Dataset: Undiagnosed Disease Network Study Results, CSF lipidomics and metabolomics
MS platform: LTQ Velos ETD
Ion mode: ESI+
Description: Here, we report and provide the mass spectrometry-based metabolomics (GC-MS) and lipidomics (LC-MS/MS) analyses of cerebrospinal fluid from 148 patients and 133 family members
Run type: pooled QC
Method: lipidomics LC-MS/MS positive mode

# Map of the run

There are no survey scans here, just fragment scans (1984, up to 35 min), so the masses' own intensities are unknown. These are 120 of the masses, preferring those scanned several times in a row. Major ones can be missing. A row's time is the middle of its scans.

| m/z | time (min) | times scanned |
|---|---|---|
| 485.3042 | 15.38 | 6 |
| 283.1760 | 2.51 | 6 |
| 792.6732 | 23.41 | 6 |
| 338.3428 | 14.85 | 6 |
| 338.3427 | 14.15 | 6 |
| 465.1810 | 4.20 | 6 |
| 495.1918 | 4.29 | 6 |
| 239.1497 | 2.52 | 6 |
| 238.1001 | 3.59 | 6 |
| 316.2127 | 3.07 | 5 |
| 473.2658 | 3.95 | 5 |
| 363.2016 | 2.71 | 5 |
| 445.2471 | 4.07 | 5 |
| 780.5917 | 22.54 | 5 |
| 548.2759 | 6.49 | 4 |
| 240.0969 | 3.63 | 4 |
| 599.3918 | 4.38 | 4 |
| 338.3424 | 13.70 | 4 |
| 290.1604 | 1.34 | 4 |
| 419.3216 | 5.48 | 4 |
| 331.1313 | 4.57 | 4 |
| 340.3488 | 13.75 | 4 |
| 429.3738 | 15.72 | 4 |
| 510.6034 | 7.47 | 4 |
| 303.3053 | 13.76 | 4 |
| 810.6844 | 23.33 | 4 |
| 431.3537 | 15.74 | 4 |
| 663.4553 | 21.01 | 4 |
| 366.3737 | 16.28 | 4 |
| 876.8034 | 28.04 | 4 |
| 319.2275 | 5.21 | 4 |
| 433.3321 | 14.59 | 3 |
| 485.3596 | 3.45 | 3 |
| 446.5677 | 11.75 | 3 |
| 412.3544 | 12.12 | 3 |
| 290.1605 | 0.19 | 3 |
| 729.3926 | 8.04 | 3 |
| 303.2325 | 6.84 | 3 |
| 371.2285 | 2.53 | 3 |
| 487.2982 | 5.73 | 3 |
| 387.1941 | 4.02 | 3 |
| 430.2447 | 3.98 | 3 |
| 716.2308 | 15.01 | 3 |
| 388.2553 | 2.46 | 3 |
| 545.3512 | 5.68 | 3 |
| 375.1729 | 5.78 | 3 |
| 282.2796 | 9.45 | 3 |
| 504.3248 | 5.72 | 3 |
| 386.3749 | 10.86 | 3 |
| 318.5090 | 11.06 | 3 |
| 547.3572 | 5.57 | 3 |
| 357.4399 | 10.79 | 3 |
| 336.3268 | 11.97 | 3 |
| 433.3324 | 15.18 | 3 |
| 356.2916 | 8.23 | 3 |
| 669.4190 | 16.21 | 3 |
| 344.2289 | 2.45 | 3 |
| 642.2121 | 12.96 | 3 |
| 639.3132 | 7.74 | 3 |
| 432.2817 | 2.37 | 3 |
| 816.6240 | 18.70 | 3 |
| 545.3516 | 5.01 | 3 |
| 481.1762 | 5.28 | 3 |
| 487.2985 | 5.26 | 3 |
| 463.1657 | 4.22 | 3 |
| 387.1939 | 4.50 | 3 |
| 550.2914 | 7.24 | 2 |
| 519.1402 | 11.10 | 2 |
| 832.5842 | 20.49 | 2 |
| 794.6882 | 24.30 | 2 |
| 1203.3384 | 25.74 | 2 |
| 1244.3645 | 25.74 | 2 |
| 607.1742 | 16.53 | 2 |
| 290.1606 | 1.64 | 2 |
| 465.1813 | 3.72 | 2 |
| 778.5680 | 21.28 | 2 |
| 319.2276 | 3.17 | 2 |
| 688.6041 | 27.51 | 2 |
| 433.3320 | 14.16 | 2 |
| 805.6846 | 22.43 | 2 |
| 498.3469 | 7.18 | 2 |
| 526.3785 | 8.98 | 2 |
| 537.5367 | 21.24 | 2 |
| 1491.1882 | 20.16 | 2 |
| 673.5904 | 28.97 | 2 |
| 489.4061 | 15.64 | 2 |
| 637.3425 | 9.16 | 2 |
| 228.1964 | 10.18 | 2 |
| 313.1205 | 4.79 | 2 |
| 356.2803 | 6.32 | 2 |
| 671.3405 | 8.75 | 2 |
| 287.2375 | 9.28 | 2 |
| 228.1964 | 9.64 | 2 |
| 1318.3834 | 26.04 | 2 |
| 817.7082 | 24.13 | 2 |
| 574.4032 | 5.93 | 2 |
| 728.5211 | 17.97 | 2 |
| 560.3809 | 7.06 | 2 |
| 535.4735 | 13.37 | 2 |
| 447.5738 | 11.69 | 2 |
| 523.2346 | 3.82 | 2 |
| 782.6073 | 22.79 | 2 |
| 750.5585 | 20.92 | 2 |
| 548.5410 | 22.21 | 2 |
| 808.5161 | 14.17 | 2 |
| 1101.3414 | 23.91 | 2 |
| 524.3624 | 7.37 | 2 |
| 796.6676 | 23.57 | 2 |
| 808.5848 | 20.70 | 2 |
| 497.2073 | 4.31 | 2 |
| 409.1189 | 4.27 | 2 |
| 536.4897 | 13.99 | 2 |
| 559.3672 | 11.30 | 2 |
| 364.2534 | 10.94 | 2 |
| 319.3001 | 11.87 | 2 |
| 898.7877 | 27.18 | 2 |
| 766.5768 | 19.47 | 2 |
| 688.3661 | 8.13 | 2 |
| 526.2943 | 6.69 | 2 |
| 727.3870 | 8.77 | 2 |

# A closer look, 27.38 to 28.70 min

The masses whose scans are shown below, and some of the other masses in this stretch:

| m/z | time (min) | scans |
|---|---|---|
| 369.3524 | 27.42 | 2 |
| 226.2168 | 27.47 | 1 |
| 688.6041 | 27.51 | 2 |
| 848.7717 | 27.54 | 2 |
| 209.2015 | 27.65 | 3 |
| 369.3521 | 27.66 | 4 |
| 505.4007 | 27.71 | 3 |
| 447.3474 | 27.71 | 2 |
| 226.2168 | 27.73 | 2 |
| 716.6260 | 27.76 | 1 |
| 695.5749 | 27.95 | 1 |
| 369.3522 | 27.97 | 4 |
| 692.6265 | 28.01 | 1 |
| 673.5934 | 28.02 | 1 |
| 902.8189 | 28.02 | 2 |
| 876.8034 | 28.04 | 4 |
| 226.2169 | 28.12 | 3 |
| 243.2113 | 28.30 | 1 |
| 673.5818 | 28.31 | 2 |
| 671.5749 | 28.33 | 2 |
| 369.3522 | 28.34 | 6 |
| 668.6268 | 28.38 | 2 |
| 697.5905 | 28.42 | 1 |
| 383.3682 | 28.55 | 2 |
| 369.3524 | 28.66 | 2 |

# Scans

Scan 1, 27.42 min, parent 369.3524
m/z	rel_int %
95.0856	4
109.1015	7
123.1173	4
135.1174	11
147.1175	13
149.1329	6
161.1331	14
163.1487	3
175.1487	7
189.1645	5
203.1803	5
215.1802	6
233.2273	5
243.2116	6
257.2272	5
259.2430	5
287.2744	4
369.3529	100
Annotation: Composition C27H45+; not identified further. Estimated probability 1.00. Likely class: Steroids and steroid derivatives.
Peak formulas, by exact mass:
m/z 369.3529 C27H45+ (precursor)
m/z 287.2744 C21H35+ (C6H10 lost)
m/z 259.2430 C19H31+ (C8H14 lost)
m/z 257.2272 C19H29+ (C8H16 lost)
m/z 243.2116 C18H27+ (C9H18 lost)
m/z 233.2273 C17H29+ (C10H16 lost)
m/z 215.1802 C16H23+ (C11H22 lost)
m/z 203.1803 C15H23+ (C12H22 lost)
m/z 189.1645 C14H21+ (C13H24 lost)
m/z 175.1487 C13H19+ (C14H26 lost)
m/z 163.1487 C12H19+
m/z 161.1331 C12H17+
m/z 149.1329 C11H17+
m/z 147.1175 C11H15+
m/z 135.1174 C10H15+
m/z 123.1173 C9H15+
m/z 109.1015 C8H13+
m/z 95.0856 C7H11+

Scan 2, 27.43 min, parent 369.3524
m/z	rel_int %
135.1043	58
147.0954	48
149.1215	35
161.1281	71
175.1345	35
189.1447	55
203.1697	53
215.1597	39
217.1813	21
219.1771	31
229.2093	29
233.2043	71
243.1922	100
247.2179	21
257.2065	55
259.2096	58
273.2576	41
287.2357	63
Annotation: Composition C27H45+; not identified further. This scan alone may not settle the call. Much of the strong signal is not assigned to this ion.

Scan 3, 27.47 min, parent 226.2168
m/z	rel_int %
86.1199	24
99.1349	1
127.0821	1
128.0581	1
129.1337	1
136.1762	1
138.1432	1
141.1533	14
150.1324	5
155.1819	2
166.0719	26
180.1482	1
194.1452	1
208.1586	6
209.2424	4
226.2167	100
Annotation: Tentative composition C14H28NO+. This scan alone may not settle the call.

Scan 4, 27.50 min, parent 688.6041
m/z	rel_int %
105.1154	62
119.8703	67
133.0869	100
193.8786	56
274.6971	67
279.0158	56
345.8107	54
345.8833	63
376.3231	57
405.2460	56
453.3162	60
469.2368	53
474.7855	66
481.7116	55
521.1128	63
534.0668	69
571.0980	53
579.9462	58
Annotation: Tentative composition C47H78NO2+. This scan alone may not settle the call.

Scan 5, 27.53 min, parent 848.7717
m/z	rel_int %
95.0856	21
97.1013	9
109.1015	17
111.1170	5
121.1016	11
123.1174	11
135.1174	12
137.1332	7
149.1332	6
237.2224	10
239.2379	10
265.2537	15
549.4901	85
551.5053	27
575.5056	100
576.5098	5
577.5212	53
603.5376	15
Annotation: [M+NH4]+ of TG 50:2, C53H98O6 (rule-based lipid annotation). Only the total of carbons and double bonds is known.
Peak formulas, by exact mass:
m/z 603.5376 C39H71O4+
m/z 577.5212 C37H69O4+
m/z 575.5056 C37H67O4+
m/z 551.5053 C35H67O4+
m/z 549.4901 C35H65O4+
m/z 265.2537 C18H33O+
m/z 239.2379 C16H31O+
m/z 237.2224 C16H29O+
m/z 149.1332 C11H17+
m/z 137.1332 C10H17+
m/z 135.1174 C10H15+
m/z 123.1174 C9H15+
m/z 121.1016 C9H13+
m/z 111.1170 C8H15+
m/z 109.1015 C8H13+
m/z 97.1013 C7H13+
m/z 95.0856 C7H11+

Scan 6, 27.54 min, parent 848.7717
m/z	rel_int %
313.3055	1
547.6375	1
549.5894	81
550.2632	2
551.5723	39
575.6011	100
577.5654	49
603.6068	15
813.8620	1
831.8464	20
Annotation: Tentative composition C53H102NO6+.

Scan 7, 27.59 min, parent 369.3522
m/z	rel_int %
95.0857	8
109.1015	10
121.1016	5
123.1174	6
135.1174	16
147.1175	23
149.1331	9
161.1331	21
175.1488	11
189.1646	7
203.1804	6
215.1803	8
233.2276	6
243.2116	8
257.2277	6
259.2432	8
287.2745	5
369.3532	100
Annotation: Composition C27H45+; not identified further. Estimated probability 1.00. Likely class: Steroids and steroid derivatives.
Peak formulas, by exact mass:
m/z 369.3532 C27H45+ (precursor)
m/z 287.2745 C21H35+ (C6H10 lost)
m/z 259.2432 C19H31+ (C8H14 lost)
m/z 257.2277 C19H29+ (C8H16 lost)
m/z 243.2116 C18H27+ (C9H18 lost)
m/z 233.2276 C17H29+ (C10H16 lost)
m/z 215.1803 C16H23+ (C11H22 lost)
m/z 203.1804 C15H23+ (C12H22 lost)
m/z 189.1646 C14H21+ (C13H24 lost)
m/z 175.1488 C13H19+ (C14H26 lost)
m/z 161.1331 C12H17+
m/z 149.1331 C11H17+
m/z 147.1175 C11H15+
m/z 135.1174 C10H15+
m/z 123.1174 C9H15+
m/z 121.1016 C9H13+
m/z 109.1015 C8H13+
m/z 95.0857 C7H11+

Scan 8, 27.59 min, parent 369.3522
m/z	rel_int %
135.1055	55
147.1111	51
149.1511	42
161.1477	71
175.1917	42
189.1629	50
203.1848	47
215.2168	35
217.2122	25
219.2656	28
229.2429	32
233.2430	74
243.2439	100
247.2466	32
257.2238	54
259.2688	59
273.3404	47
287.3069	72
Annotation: Tentative composition C27H45+. This scan alone may not settle the call. Much of the strong signal is not assigned to this ion.

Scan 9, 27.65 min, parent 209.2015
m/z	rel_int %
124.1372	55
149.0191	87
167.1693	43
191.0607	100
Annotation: Composition C13H25N2+; not identified further. This scan alone may not settle the call.

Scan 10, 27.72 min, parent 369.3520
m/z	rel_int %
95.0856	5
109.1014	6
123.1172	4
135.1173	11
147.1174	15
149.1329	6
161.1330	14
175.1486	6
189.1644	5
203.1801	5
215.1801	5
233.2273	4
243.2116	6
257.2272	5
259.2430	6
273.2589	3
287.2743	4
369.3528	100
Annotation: Composition C27H45+; not identified further. Estimated probability 1.00. Likely class: Steroids and steroid derivatives.
Peak formulas, by exact mass:
m/z 369.3528 C27H45+ (precursor)
m/z 287.2743 C21H35+ (C6H10 lost)
m/z 273.2589 C20H33+ (C7H12 lost)
m/z 259.2430 C19H31+ (C8H14 lost)
m/z 257.2272 C19H29+ (C8H16 lost)
m/z 243.2116 C18H27+ (C9H18 lost)
m/z 233.2273 C17H29+ (C10H16 lost)
m/z 215.1801 C16H23+ (C11H22 lost)
m/z 203.1801 C15H23+ (C12H22 lost)
m/z 189.1644 C14H21+ (C13H24 lost)
m/z 175.1486 C13H19+ (C14H26 lost)
m/z 161.1330 C12H17+
m/z 149.1329 C11H17+
m/z 147.1174 C11H15+
m/z 135.1173 C10H15+
m/z 123.1172 C9H15+
m/z 109.1014 C8H13+
m/z 95.0856 C7H11+

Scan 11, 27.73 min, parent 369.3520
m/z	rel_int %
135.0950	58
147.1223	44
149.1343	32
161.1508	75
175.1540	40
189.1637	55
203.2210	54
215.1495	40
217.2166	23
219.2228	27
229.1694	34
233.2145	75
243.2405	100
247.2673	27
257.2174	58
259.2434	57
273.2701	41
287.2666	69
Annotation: Tentative composition C27H45+. This scan alone may not settle the call. Much of the strong signal is not assigned to this ion.

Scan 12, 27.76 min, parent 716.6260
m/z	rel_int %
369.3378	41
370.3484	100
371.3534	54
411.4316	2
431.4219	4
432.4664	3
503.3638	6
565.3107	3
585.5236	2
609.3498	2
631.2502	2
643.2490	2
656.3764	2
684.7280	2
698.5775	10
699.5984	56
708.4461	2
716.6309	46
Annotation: Tentative composition C49H80NO2+. The selected precursor is its M+2 isotope peak. Estimated probability 0.53.

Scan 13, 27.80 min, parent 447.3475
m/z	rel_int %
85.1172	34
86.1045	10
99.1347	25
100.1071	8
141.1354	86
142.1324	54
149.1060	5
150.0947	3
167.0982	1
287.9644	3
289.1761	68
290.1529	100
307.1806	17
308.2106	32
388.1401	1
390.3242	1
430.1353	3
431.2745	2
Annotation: Tentative composition C28H47O4+. Much of the strong signal is not assigned to this ion.

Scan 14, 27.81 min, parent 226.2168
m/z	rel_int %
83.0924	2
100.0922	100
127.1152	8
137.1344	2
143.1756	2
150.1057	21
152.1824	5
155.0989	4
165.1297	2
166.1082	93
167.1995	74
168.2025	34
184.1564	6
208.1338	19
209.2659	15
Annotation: Tentative composition C14H28NO+. This scan alone may not settle the call.

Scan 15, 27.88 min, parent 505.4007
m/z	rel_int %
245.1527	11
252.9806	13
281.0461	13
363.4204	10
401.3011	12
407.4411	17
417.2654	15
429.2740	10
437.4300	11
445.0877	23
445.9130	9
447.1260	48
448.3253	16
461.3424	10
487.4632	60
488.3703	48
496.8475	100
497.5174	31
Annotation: Tentative composition C30H53N2O4+. This scan alone may not settle the call.

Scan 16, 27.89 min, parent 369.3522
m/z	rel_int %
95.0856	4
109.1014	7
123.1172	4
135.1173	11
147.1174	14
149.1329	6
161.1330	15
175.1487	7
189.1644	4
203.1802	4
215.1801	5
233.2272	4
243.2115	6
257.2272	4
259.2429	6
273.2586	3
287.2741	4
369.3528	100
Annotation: Composition C27H45+; not identified further. Estimated probability 1.00.
Peak formulas, by exact mass:
m/z 369.3528 C27H45+ (precursor)
m/z 287.2741 C21H35+ (C6H10 lost)
m/z 273.2586 C20H33+ (C7H12 lost)
m/z 259.2429 C19H31+ (C8H14 lost)
m/z 257.2272 C19H29+ (C8H16 lost)
m/z 243.2115 C18H27+ (C9H18 lost)
m/z 233.2272 C17H29+ (C10H16 lost)
m/z 215.1801 C16H23+ (C11H22 lost)
m/z 203.1802 C15H23+ (C12H22 lost)
m/z 189.1644 C14H21+ (C13H24 lost)
m/z 175.1487 C13H19+ (C14H26 lost)
m/z 161.1330 C12H17+
m/z 149.1329 C11H17+
m/z 147.1174 C11H15+
m/z 135.1173 C10H15+
m/z 123.1172 C9H15+
m/z 109.1014 C8H13+
m/z 95.0856 C7H11+

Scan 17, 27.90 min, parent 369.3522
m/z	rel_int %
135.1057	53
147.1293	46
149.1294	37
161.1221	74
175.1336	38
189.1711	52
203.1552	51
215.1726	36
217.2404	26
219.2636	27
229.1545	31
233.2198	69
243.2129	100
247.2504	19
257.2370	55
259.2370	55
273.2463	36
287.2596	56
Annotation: Tentative composition C27H45+. This scan alone may not settle the call. Much of the strong signal is not assigned to this ion.

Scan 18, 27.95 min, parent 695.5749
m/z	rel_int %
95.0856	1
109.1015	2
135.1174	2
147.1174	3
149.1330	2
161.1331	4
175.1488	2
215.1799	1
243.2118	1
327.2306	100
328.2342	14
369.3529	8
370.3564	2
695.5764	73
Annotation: Likely the lipid CE 20:4 (C47H76O2, [M+Na]+). Estimated probability 0.80.
Peak formulas, by exact mass:
m/z 695.5764 C47H76NaO2+ (precursor)
m/z 369.3529 C27H45+
m/z 327.2306 C20H32NaO2+

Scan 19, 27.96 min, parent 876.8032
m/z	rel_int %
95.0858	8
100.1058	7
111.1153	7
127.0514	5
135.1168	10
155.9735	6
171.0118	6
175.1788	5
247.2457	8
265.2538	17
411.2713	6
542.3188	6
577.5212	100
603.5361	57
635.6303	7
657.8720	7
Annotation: Level 3: TG 52:2 | C55H102O6 | [M+NH4]+. Only the total of carbons and double bonds is known.
Peak formulas, by exact mass:
m/z 603.5361 C39H71O4+
m/z 577.5212 C37H69O4+
m/z 265.2538 C18H33O+
m/z 135.1168 C10H15+
m/z 95.0858 C7H11+

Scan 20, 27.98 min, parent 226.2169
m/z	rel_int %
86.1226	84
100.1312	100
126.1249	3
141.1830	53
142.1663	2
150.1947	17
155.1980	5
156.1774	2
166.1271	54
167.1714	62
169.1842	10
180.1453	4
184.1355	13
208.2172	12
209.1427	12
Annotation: Tentative composition C14H28NO+. This scan alone may not settle the call.

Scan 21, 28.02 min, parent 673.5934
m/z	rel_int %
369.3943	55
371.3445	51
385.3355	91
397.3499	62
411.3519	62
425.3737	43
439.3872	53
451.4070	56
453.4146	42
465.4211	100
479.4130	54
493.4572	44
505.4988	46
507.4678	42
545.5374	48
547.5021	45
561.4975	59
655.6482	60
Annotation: Appears at about the same time as scan 18, and the two masses fit one molecule, C47H76O2, as [M+Na]+ there and [M+H]+ here. The ion is then C47H77O2+.

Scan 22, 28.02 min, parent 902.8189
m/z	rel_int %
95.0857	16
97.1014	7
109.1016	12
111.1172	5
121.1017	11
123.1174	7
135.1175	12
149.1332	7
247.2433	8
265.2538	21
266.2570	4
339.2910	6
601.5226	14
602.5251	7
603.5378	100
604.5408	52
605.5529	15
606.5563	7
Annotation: Level 3: TG 54:3 | C57H104O6 | [M+NH4]+. Only the total of carbons and double bonds is known.
Peak formulas, by exact mass:
m/z 605.5529 C39H73O4+
m/z 603.5378 C39H71O4+
m/z 601.5226 C39H69O4+
m/z 339.2910 C21H39O3+
m/z 265.2538 C18H33O+
m/z 247.2433 C18H31+
m/z 149.1332 C11H17+
m/z 135.1175 C10H15+
m/z 123.1174 C9H15+
m/z 121.1017 C9H13+
m/z 111.1172 C8H15+
m/z 109.1016 C8H13+
m/z 97.1014 C7H13+
m/z 95.0857 C7H11+

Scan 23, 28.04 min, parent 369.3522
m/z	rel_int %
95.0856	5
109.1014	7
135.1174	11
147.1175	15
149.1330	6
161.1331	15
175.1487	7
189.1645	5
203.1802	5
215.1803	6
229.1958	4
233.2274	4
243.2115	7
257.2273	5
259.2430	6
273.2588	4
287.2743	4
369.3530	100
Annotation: Composition C27H45+; not identified further. Estimated probability 1.00. Likely class: Steroids and steroid derivatives.
Peak formulas, by exact mass:
m/z 369.3530 C27H45+ (precursor)
m/z 287.2743 C21H35+ (C6H10 lost)
m/z 273.2588 C20H33+ (C7H12 lost)
m/z 259.2430 C19H31+ (C8H14 lost)
m/z 257.2273 C19H29+ (C8H16 lost)
m/z 243.2115 C18H27+ (C9H18 lost)
m/z 233.2274 C17H29+ (C10H16 lost)
m/z 229.1958 C17H25+ (C10H20 lost)
m/z 215.1803 C16H23+ (C11H22 lost)
m/z 203.1802 C15H23+ (C12H22 lost)
m/z 189.1645 C14H21+ (C13H24 lost)
m/z 175.1487 C13H19+ (C14H26 lost)
m/z 161.1331 C12H17+
m/z 149.1330 C11H17+
m/z 147.1175 C11H15+
m/z 135.1174 C10H15+
m/z 109.1014 C8H13+
m/z 95.0856 C7H11+

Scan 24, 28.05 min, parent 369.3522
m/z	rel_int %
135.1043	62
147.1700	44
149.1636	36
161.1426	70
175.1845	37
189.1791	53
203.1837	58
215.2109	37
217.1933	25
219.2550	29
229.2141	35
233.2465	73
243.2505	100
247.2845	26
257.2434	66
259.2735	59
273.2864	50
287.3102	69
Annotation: Composition C27H45+; not identified further. This scan alone may not settle the call. Much of the strong signal is not assigned to this ion.

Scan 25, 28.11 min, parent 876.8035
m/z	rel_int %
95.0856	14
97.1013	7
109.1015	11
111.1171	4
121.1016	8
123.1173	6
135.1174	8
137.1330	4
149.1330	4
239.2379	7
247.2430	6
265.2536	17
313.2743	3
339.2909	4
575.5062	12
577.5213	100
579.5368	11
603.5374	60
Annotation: [M+NH4]+ of TG 52:2, C55H102O6 (rule-based lipid annotation).
Peak formulas, by exact mass:
m/z 603.5374 C39H71O4+
m/z 579.5368 C37H71O4+
m/z 577.5213 C37H69O4+
m/z 575.5062 C37H67O4+
m/z 265.2536 C18H33O+
m/z 247.2430 C18H31+
m/z 239.2379 C16H31O+
m/z 149.1330 C11H17+
m/z 135.1174 C10H15+
m/z 123.1173 C9H15+
m/z 121.1016 C9H13+
m/z 109.1015 C8H13+
m/z 97.1013 C7H13+
m/z 95.0856 C7H11+

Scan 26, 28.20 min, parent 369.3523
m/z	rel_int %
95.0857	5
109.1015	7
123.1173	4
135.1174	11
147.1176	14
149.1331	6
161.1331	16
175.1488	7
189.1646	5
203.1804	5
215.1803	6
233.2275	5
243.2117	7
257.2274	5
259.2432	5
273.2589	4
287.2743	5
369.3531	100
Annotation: Composition C27H45+; not identified further. Estimated probability 1.00. Likely class: Steroids and steroid derivatives.
Peak formulas, by exact mass:
m/z 369.3531 C27H45+ (precursor)
m/z 287.2743 C21H35+ (C6H10 lost)
m/z 273.2589 C20H33+ (C7H12 lost)
m/z 259.2432 C19H31+ (C8H14 lost)
m/z 257.2274 C19H29+ (C8H16 lost)
m/z 243.2117 C18H27+ (C9H18 lost)
m/z 233.2275 C17H29+ (C10H16 lost)
m/z 215.1803 C16H23+ (C11H22 lost)
m/z 203.1804 C15H23+ (C12H22 lost)
m/z 189.1646 C14H21+ (C13H24 lost)
m/z 175.1488 C13H19+ (C14H26 lost)
m/z 161.1331 C12H17+
m/z 149.1331 C11H17+
m/z 147.1176 C11H15+
m/z 135.1174 C10H15+
m/z 123.1173 C9H15+
m/z 109.1015 C8H13+
m/z 95.0857 C7H11+

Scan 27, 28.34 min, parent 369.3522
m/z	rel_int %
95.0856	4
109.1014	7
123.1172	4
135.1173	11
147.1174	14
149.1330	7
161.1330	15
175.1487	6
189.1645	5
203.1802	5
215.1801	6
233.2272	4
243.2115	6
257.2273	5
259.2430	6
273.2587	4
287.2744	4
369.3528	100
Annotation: Composition C27H45+; not identified further. Estimated probability 1.00. Likely class: Steroids and steroid derivatives.
Peak formulas, by exact mass:
m/z 369.3528 C27H45+ (precursor)
m/z 287.2744 C21H35+ (C6H10 lost)
m/z 273.2587 C20H33+ (C7H12 lost)
m/z 259.2430 C19H31+ (C8H14 lost)
m/z 257.2273 C19H29+ (C8H16 lost)
m/z 243.2115 C18H27+ (C9H18 lost)
m/z 233.2272 C17H29+ (C10H16 lost)
m/z 215.1801 C16H23+ (C11H22 lost)
m/z 203.1802 C15H23+ (C12H22 lost)
m/z 189.1645 C14H21+ (C13H24 lost)
m/z 175.1487 C13H19+ (C14H26 lost)
m/z 161.1330 C12H17+
m/z 149.1330 C11H17+
m/z 147.1174 C11H15+
m/z 135.1173 C10H15+
m/z 123.1172 C9H15+
m/z 109.1014 C8H13+
m/z 95.0856 C7H11+

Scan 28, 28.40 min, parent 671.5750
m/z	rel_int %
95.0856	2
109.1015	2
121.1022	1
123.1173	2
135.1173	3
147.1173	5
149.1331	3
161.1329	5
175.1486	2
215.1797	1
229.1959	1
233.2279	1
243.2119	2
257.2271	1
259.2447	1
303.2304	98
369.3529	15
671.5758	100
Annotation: C45H76O2, [M+Na]+: CE 18:2 or an isomer (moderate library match). The chain is known only by its carbons and double bonds. Compound class: cholesteryl ester.
Peak formulas, by exact mass:
m/z 671.5758 C45H76NaO2+ (precursor)
m/z 369.3529 C27H45+
m/z 303.2304 C18H32NaO2+
m/z 161.1329 C12H17+
m/z 121.1022 C9H13+

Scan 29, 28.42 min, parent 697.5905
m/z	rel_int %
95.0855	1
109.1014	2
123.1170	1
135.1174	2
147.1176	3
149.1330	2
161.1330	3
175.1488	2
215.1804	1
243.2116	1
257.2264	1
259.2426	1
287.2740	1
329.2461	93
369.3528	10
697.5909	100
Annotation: Ion C47H78NaO2+, likely [M+Na]+ of C47H78O2; structure open. Estimated probability 0.95. Likely class: Steroids and steroid derivatives.
Peak formulas, by exact mass:
m/z 697.5909 C47H78NaO2+ (precursor)
m/z 369.3528 C27H45+
m/z 329.2461 C20H34NaO2+

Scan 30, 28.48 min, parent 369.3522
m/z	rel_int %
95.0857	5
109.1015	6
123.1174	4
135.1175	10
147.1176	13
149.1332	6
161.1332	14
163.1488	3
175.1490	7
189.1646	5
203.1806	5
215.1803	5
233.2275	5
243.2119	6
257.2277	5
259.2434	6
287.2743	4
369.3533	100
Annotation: Composition C27H45+; not identified further. Estimated probability 1.00. Likely class: Steroids and steroid derivatives.
Peak formulas, by exact mass:
m/z 369.3533 C27H45+ (precursor)
m/z 287.2743 C21H35+ (C6H10 lost)
m/z 259.2434 C19H31+ (C8H14 lost)
m/z 257.2277 C19H29+ (C8H16 lost)
m/z 243.2119 C18H27+ (C9H18 lost)
m/z 233.2275 C17H29+ (C10H16 lost)
m/z 215.1803 C16H23+ (C11H22 lost)
m/z 203.1806 C15H23+ (C12H22 lost)
m/z 189.1646 C14H21+ (C13H24 lost)
m/z 175.1490 C13H19+ (C14H26 lost)
m/z 163.1488 C12H19+
m/z 161.1332 C12H17+
m/z 149.1332 C11H17+
m/z 147.1176 C11H15+
m/z 135.1175 C10H15+
m/z 123.1174 C9H15+
m/z 109.1015 C8H13+
m/z 95.0857 C7H11+

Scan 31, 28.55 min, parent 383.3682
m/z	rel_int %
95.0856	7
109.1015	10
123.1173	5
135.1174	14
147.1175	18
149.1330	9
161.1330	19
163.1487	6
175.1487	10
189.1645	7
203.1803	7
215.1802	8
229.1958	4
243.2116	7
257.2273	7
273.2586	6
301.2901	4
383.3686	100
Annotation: Composition C28H47+; not identified further. Estimated probability 1.00.
Peak formulas, by exact mass:
m/z 383.3686 C28H47+ (precursor)
m/z 301.2901 C22H37+ (C6H10 lost)
m/z 273.2586 C20H33+ (C8H14 lost)
m/z 257.2273 C19H29+ (C9H18 lost)
m/z 243.2116 C18H27+ (C10H20 lost)
m/z 229.1958 C17H25+ (C11H22 lost)
m/z 215.1802 C16H23+ (C12H24 lost)
m/z 203.1803 C15H23+ (C13H24 lost)
m/z 189.1645 C14H21+ (C14H26 lost)
m/z 175.1487 C13H19+
m/z 163.1487 C12H19+
m/z 161.1330 C12H17+
m/z 149.1330 C11H17+
m/z 147.1175 C11H15+
m/z 135.1174 C10H15+
m/z 123.1173 C9H15+
m/z 109.1015 C8H13+
m/z 95.0856 C7H11+

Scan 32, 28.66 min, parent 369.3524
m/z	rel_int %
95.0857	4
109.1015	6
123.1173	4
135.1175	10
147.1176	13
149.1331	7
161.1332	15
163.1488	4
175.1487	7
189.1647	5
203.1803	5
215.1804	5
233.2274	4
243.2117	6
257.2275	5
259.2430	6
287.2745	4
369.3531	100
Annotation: Composition C27H45+; not identified further. Estimated probability 1.00.
Peak formulas, by exact mass:
m/z 369.3531 C27H45+ (precursor)
m/z 287.2745 C21H35+ (C6H10 lost)
m/z 259.2430 C19H31+ (C8H14 lost)
m/z 257.2275 C19H29+ (C8H16 lost)
m/z 243.2117 C18H27+ (C9H18 lost)
m/z 233.2274 C17H29+ (C10H16 lost)
m/z 215.1804 C16H23+ (C11H22 lost)
m/z 203.1803 C15H23+ (C12H22 lost)
m/z 189.1647 C14H21+ (C13H24 lost)
m/z 175.1487 C13H19+ (C14H26 lost)
m/z 163.1488 C12H19+
m/z 161.1332 C12H17+
m/z 149.1331 C11H17+
m/z 147.1176 C11H15+
m/z 135.1175 C10H15+
m/z 123.1173 C9H15+
m/z 109.1015 C8H13+
m/z 95.0857 C7H11+

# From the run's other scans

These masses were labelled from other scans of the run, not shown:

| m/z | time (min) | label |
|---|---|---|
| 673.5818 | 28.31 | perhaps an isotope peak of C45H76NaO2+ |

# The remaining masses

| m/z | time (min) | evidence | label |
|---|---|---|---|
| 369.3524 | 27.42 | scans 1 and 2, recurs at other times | C27H45+ (perhaps background, or a peak's tail) |
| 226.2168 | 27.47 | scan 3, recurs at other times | tentatively C14H28NO+ (perhaps background, or a peak's tail) |
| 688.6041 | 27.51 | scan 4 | tentatively C47H78NO2+ |
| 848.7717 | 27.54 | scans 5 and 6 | TG 50:2, C53H98O6 [M+NH4]+ |
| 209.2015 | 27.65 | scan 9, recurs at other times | probably C13H25N2+ (perhaps background, or a peak's tail) |
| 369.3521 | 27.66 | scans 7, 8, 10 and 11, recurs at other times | C27H45+ (perhaps background, or a peak's tail) |
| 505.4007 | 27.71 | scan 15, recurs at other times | tentatively C30H53N2O4+ (perhaps background, or a peak's tail) |
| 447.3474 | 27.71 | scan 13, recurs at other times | tentatively C28H47O4+ (the spectrum may be mixed) (perhaps background, or a peak's tail) |
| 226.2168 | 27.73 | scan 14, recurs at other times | tentatively C14H28NO+ (perhaps background, or a peak's tail) |
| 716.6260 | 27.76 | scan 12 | perhaps an isotope peak of C49H80NO2+ |
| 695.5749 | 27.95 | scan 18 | likely CE 20:4, C47H76O2 [M+Na]+ |
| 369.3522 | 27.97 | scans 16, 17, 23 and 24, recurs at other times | C27H45+ (perhaps background, or a peak's tail) |
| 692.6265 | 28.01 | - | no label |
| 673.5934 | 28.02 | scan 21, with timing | probably [M+H]+ of the molecule that gives 695.5749 (likely CE 20:4) |
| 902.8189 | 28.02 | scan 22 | TG 54:3, C57H104O6 [M+NH4]+ |
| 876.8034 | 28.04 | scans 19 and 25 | TG 52:2, C55H102O6 [M+NH4]+ |
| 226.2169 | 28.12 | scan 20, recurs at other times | tentatively C14H28NO+ (perhaps background, or a peak's tail) |
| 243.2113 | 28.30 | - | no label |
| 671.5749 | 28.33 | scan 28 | tentatively CE 18:2 or an isomer, C45H76O2 [M+Na]+ |
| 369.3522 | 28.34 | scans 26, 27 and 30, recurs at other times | C27H45+ (perhaps background, or a peak's tail) |
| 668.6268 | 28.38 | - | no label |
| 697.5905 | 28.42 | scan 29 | probably C47H78O2 [M+Na]+ |
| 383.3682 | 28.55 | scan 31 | C28H47+ |
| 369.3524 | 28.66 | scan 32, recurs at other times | C27H45+ (perhaps background, or a peak's tail) |

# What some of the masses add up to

- At 27.95 min, 2 masses probably come from one molecule, likely CE 20:4 (C47H76O2): 695.5749 [M+Na]+ and 673.5934 [M+H]+.